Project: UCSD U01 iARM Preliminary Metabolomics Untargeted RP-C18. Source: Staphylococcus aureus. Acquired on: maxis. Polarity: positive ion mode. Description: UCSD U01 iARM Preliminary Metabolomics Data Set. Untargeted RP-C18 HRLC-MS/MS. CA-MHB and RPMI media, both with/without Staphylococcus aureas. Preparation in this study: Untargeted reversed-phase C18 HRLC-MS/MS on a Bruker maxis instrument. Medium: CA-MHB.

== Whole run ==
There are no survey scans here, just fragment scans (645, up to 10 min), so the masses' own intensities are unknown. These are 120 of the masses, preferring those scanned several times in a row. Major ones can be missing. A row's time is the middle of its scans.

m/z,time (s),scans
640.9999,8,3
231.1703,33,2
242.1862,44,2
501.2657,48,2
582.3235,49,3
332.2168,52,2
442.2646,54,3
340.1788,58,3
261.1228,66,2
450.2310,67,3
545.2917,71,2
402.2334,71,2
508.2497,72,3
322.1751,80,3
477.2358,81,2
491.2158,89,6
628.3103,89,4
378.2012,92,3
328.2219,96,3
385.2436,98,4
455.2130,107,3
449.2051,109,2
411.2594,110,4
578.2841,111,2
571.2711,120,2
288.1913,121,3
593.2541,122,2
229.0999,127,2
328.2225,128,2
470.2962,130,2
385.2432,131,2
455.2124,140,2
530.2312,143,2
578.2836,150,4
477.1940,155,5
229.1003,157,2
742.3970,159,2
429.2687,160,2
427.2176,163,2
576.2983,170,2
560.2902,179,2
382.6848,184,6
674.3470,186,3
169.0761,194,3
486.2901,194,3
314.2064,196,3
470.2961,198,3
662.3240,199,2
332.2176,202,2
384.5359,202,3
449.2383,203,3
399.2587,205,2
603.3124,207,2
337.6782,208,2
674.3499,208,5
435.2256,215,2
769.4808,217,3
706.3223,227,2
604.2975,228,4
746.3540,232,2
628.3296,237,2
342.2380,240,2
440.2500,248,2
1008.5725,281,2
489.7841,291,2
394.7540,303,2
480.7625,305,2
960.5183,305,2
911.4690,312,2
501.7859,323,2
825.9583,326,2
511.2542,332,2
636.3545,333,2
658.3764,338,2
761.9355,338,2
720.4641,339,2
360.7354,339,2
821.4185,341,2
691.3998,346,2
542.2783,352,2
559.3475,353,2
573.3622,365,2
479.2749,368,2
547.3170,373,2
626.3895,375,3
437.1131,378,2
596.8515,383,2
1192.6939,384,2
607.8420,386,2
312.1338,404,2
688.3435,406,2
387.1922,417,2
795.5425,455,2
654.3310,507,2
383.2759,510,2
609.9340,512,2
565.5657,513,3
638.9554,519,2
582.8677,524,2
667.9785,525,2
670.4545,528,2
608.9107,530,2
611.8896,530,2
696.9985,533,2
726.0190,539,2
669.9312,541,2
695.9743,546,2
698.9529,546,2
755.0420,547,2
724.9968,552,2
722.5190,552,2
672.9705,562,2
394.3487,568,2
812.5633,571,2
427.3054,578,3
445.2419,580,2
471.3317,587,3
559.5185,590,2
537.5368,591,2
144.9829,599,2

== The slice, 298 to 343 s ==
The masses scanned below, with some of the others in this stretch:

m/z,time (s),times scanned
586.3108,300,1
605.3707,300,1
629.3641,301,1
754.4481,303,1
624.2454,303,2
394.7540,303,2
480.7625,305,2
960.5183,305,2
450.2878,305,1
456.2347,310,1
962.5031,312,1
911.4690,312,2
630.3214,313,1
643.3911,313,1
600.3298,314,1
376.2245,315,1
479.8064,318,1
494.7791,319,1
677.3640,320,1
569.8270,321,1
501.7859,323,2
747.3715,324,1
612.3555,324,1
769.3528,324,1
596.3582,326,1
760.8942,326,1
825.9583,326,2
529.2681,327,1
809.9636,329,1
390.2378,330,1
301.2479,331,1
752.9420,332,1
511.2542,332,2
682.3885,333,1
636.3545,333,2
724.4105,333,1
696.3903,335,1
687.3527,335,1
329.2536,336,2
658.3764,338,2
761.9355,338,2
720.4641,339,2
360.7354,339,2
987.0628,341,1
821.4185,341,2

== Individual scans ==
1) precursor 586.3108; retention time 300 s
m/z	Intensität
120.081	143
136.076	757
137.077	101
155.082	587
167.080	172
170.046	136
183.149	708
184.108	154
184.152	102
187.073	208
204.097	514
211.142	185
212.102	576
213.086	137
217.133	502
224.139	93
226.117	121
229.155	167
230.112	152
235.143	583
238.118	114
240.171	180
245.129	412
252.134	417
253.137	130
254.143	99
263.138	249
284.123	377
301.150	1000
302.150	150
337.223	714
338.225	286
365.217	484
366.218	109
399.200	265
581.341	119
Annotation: Best ion formula, uncertain: C26H44N5O10+. The call may need more than this one scan. (p = 0.55).
Peaks: 120.081 C8H10N+ | 136.076 C8H10NO+ | 155.082 C7H11N2O2+ | 183.149 C10H19N2O+ | 184.108 C8H14N3O2+ | 187.073 C7H11N2O4+ | 204.097 C7H14N3O4+ | 211.142 C6H19N4O4+ | 224.139 C11H18N3O2+ | 229.155 C11H21N2O3+ | 238.118 C11H16N3O3+ | 240.171 C12H22N3O2+ | 245.129 C14H17N2O2+ | 254.143 C14H16N5+

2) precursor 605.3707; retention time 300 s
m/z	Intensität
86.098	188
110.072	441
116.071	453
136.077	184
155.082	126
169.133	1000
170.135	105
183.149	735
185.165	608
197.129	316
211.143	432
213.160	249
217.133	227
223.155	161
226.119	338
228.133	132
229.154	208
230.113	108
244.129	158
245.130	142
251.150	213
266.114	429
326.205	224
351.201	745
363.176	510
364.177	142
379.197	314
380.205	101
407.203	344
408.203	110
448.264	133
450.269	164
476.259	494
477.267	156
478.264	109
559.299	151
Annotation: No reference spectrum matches. Formula: undetermined. Fragments with one fitting formula: 116.071 C5H10NO2+, 86.098 C5H12N+.

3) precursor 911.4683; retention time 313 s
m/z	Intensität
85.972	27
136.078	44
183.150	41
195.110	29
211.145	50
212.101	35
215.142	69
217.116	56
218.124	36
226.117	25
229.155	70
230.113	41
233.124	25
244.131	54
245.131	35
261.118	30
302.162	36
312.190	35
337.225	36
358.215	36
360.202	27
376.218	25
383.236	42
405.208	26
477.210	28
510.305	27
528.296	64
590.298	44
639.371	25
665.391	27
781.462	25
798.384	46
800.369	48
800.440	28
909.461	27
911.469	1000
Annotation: Likely formula C46H64N8O10 ([M+Na]+, ion C46H64N8NaO10+). Another ion of the same compound would help confirm this. (p = 0.81).
Peaks: 136.078 C8H10NO+ | 183.150 C10H19N2O+ | 911.469 precursor

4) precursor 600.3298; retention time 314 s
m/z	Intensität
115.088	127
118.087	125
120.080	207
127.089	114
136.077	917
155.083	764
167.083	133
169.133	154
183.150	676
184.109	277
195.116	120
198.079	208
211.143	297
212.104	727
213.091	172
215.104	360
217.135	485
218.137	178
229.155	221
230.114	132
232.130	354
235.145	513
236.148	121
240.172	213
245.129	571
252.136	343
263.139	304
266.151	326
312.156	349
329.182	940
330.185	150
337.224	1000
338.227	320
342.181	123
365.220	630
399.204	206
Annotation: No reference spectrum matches. Formula: undetermined. Fragments with one fitting formula: 127.089 C6H11N2O+, 118.087 C5H12NO2+, 115.088 C5H11N2O+.

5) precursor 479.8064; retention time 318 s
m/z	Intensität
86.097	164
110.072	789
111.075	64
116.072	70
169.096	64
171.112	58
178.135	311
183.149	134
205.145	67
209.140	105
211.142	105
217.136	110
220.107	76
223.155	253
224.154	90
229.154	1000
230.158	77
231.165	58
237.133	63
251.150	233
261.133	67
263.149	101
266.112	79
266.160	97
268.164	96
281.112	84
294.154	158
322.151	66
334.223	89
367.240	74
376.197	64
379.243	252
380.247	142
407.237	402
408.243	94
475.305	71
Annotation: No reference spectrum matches. Formula: undetermined. Fragments with one fitting formula: 116.072 C5H10NO2+, 86.097 C5H12N+.

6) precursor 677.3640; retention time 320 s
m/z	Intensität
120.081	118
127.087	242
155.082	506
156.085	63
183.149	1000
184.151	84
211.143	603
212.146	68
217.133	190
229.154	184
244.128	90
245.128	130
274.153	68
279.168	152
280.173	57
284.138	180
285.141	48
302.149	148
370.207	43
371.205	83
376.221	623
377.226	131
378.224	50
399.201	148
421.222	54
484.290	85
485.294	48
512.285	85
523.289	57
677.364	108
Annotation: Likely formula C36H48N6O7 ([M+H]+, ion C36H49N6O7+). (p = 0.96). Likely class: Polypeptides.
Peaks: 120.081 C8H10N+ | 127.087 C6H11N2O+ | 155.082 C7H11N2O2+ | 183.149 C10H19N2O+ | 229.154 C11H21N2O3+ | 245.128 C14H17N2O2+ | 677.364 precursor

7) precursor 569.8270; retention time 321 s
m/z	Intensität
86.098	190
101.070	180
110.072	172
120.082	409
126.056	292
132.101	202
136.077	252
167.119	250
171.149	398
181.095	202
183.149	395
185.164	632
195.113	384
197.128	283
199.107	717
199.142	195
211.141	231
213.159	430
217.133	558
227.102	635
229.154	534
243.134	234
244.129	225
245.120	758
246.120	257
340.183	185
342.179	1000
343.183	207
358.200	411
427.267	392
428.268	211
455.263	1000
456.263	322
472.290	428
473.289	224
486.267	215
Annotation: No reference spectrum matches. Formula: undetermined. Fragments with one fitting formula: 101.070 C4H9N2O+, 86.098 C5H12N+.

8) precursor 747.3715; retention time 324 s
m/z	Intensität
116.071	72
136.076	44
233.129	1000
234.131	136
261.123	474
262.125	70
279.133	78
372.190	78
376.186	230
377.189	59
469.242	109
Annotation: Likely formula C39H50N6O9 ([M+H]+, ion C39H51N6O9+). (p = 0.96). Likely class: Polypeptides.
Peaks: 116.071 C5H10NO2+ | 136.076 C8H10NO+ | 233.129 C13H17N2O2+

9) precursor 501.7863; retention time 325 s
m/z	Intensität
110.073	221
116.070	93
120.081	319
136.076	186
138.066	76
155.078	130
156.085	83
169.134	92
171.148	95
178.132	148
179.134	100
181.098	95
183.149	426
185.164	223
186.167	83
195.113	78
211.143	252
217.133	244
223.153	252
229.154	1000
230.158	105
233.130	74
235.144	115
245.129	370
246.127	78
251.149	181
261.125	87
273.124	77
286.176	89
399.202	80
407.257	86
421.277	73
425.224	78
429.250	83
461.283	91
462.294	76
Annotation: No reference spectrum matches. Formula: undetermined. Fragments with one fitting formula: 116.070 C5H10NO2+.

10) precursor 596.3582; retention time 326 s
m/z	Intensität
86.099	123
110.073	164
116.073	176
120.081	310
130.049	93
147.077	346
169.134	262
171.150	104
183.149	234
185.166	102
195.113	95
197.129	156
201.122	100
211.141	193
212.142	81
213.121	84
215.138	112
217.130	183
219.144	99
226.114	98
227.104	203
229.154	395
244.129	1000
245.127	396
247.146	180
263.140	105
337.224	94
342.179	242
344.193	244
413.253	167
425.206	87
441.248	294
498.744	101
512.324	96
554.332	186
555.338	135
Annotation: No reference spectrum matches. Formula: undetermined. Fragments with one fitting formula: 116.073 C5H10NO2+.

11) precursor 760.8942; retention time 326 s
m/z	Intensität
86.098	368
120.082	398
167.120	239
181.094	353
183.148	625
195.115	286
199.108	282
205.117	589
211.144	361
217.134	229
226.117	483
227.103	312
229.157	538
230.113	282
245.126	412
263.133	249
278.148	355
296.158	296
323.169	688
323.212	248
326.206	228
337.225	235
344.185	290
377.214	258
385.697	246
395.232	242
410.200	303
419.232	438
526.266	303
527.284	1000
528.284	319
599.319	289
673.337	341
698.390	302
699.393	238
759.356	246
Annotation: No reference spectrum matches. Formula: undetermined. Fragments with one fitting formula: 167.120 C9H15N2O+, 86.098 C5H12N+.

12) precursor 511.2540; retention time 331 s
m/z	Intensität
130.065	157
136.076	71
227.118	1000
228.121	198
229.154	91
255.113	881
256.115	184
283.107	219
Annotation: Likely formula C27H34N4O6 ([M+H]+, ion C27H35N4O6+). (p = 0.95).
Peaks: 130.065 C9H8N+ | 136.076 C8H10NO+ | 227.118 C14H15N2O+ | 229.154 C11H21N2O3+

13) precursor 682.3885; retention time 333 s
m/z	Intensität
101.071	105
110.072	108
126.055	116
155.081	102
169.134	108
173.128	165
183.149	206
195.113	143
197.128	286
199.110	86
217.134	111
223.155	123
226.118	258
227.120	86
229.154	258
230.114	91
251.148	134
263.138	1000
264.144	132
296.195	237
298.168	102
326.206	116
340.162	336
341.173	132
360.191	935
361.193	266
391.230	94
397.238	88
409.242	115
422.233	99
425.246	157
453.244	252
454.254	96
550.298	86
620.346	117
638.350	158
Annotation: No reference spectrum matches. Formula: undetermined. Fragments with one fitting formula: 101.071 C4H9N2O+.

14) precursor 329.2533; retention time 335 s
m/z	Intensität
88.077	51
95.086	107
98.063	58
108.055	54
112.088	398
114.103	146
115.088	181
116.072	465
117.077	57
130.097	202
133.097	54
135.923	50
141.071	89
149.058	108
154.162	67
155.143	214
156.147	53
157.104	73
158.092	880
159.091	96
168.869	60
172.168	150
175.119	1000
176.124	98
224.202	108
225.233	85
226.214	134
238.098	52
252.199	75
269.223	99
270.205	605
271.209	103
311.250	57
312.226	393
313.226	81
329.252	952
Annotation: Neutral formula C16H32N4O3 ([M+H]+); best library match C10:0 N-Acyl Arginine, SMILES CCCCCCCCCC(=O)NC(CCCN=C(N)N)C(=O)O.
Peaks: 88.077 C4H10NO+ | 95.086 C7H11+ | 112.088 C5H10N3+ | 114.103 C5H12N3+ | 115.088 C5H11N2O+ | 116.072 C5H10NO2+ | 130.097 C5H12N3O+ | 133.097 C5H13N2O2+ | 141.071 C11H9+ | 155.143 C10H19O+ (piece *C(=O)CCCCCCCCC) | 158.092 C6H12N3O2+ (piece *C(CCCN=C(N)N)C(=O)O) | 159.091 C10H11N2+ | 175.119 C6H15N4O2+ (piece *NC(CCCN=C(N)N)C(=O)O) | 224.202 C14H26NO+ | 225.233 C14H29N2+ | 269.223 C15H29N2O2+ (CH4N2O lost) | 270.205 C15H28NO3+ (piece *CCCC(NC(=O)CCCCCCCCC)C(=O)O) | 312.226 C16H30N3O3+ (NH3 lost) | 329.252 precursor

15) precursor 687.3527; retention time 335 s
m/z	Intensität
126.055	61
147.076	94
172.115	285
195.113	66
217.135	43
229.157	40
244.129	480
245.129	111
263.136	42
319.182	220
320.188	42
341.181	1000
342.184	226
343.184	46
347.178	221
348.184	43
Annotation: Best ion formula, uncertain: C34H51N6O7S+. (p = 0.61).
Peaks: 126.055 C6H8NO2+ | 147.076 C5H11N2O3+ | 172.115 C9H18NS+ | 195.113 C10H15N2O2+ | 217.135 C13H17N2O+ | 245.129 C14H17N2O2+

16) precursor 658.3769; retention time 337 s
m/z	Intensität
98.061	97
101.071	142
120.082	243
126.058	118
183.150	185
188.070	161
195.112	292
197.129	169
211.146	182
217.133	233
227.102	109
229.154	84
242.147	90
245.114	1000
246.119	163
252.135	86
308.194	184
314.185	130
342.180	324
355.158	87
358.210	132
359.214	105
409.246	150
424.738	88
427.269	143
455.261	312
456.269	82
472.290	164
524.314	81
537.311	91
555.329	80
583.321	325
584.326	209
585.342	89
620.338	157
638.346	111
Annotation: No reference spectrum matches. Formula: undetermined. Fragments with one fitting formula: 101.071 C4H9N2O+.

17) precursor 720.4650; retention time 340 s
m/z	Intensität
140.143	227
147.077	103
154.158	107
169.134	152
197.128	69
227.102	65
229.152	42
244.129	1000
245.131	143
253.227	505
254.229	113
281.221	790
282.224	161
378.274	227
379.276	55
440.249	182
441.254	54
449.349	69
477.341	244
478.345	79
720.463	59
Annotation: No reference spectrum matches. Formula: undetermined. Fragments with one fitting formula: 154.158 C10H20N+, 140.143 C9H18N+.

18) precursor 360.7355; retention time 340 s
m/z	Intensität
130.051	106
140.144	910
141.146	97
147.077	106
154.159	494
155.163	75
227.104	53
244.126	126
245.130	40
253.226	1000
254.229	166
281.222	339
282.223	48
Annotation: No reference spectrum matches. Formula: undetermined. Fragments with one fitting formula: 154.159 C10H20N+, 140.144 C9H18N+.

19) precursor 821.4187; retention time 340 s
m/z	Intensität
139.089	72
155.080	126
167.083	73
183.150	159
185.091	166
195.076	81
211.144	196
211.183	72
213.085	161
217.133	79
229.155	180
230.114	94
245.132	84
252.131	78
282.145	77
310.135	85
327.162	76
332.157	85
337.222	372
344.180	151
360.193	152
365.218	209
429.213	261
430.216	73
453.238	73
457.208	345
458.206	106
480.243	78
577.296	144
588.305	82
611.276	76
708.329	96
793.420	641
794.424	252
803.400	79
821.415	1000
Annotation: Likely formula C41H56N8O10 ([M+H]+, ion C41H57N8O10+). (p = 0.78).
Peaks: 167.083 C8H11N2O2+ | 183.150 C10H19N2O+ | 211.183 C12H23N2O+ | 252.131 C7H18N5O5+ | 708.329 C36H46N5O10+ | 821.415 precursor

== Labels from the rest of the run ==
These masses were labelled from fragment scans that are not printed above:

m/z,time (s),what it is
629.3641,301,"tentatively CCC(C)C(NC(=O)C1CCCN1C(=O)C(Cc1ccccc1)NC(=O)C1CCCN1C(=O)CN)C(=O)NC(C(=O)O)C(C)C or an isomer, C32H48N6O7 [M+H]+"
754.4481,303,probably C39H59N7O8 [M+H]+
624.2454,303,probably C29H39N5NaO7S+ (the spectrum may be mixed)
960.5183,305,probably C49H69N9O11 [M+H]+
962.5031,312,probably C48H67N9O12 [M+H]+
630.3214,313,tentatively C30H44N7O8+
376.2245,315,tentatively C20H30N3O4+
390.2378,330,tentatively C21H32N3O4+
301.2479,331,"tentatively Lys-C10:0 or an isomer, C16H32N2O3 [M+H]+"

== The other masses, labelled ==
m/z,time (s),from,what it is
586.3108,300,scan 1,tentatively C26H44N5O10+
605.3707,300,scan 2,not assigned
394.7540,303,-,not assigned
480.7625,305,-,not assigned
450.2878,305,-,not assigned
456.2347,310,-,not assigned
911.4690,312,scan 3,probably C46H64N8O10 [M+Na]+
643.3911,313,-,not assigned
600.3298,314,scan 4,not assigned
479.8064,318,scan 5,not assigned
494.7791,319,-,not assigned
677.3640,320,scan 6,probably C36H48N6O7 [M+H]+
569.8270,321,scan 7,not assigned
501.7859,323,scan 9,not assigned
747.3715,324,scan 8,probably C39H50N6O9 [M+H]+
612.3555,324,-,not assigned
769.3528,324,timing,probably [M+Na]+ of the molecule that gives 747.3715 (C39H50N6O9)
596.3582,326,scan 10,not assigned
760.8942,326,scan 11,not assigned
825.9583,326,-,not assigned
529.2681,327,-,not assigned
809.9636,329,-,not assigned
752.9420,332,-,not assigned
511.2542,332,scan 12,probably C27H34N4O6 [M+H]+
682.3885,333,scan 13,not assigned
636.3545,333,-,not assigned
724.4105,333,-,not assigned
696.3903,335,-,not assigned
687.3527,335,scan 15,tentatively C34H51N6O7S+
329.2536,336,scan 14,"putatively C10:0 N-Acyl Arginine, C16H32N4O3 [M+H]+"
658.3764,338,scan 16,not assigned
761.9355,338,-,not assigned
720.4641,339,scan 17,not assigned
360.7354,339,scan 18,not assigned
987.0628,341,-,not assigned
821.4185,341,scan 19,probably C41H56N8O10 [M+H]+

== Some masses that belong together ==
- At 324 s, 2 masses probably come from one molecule, C39H50N6O9: 747.3715 [M+H]+ and 769.3528 [M+Na]+.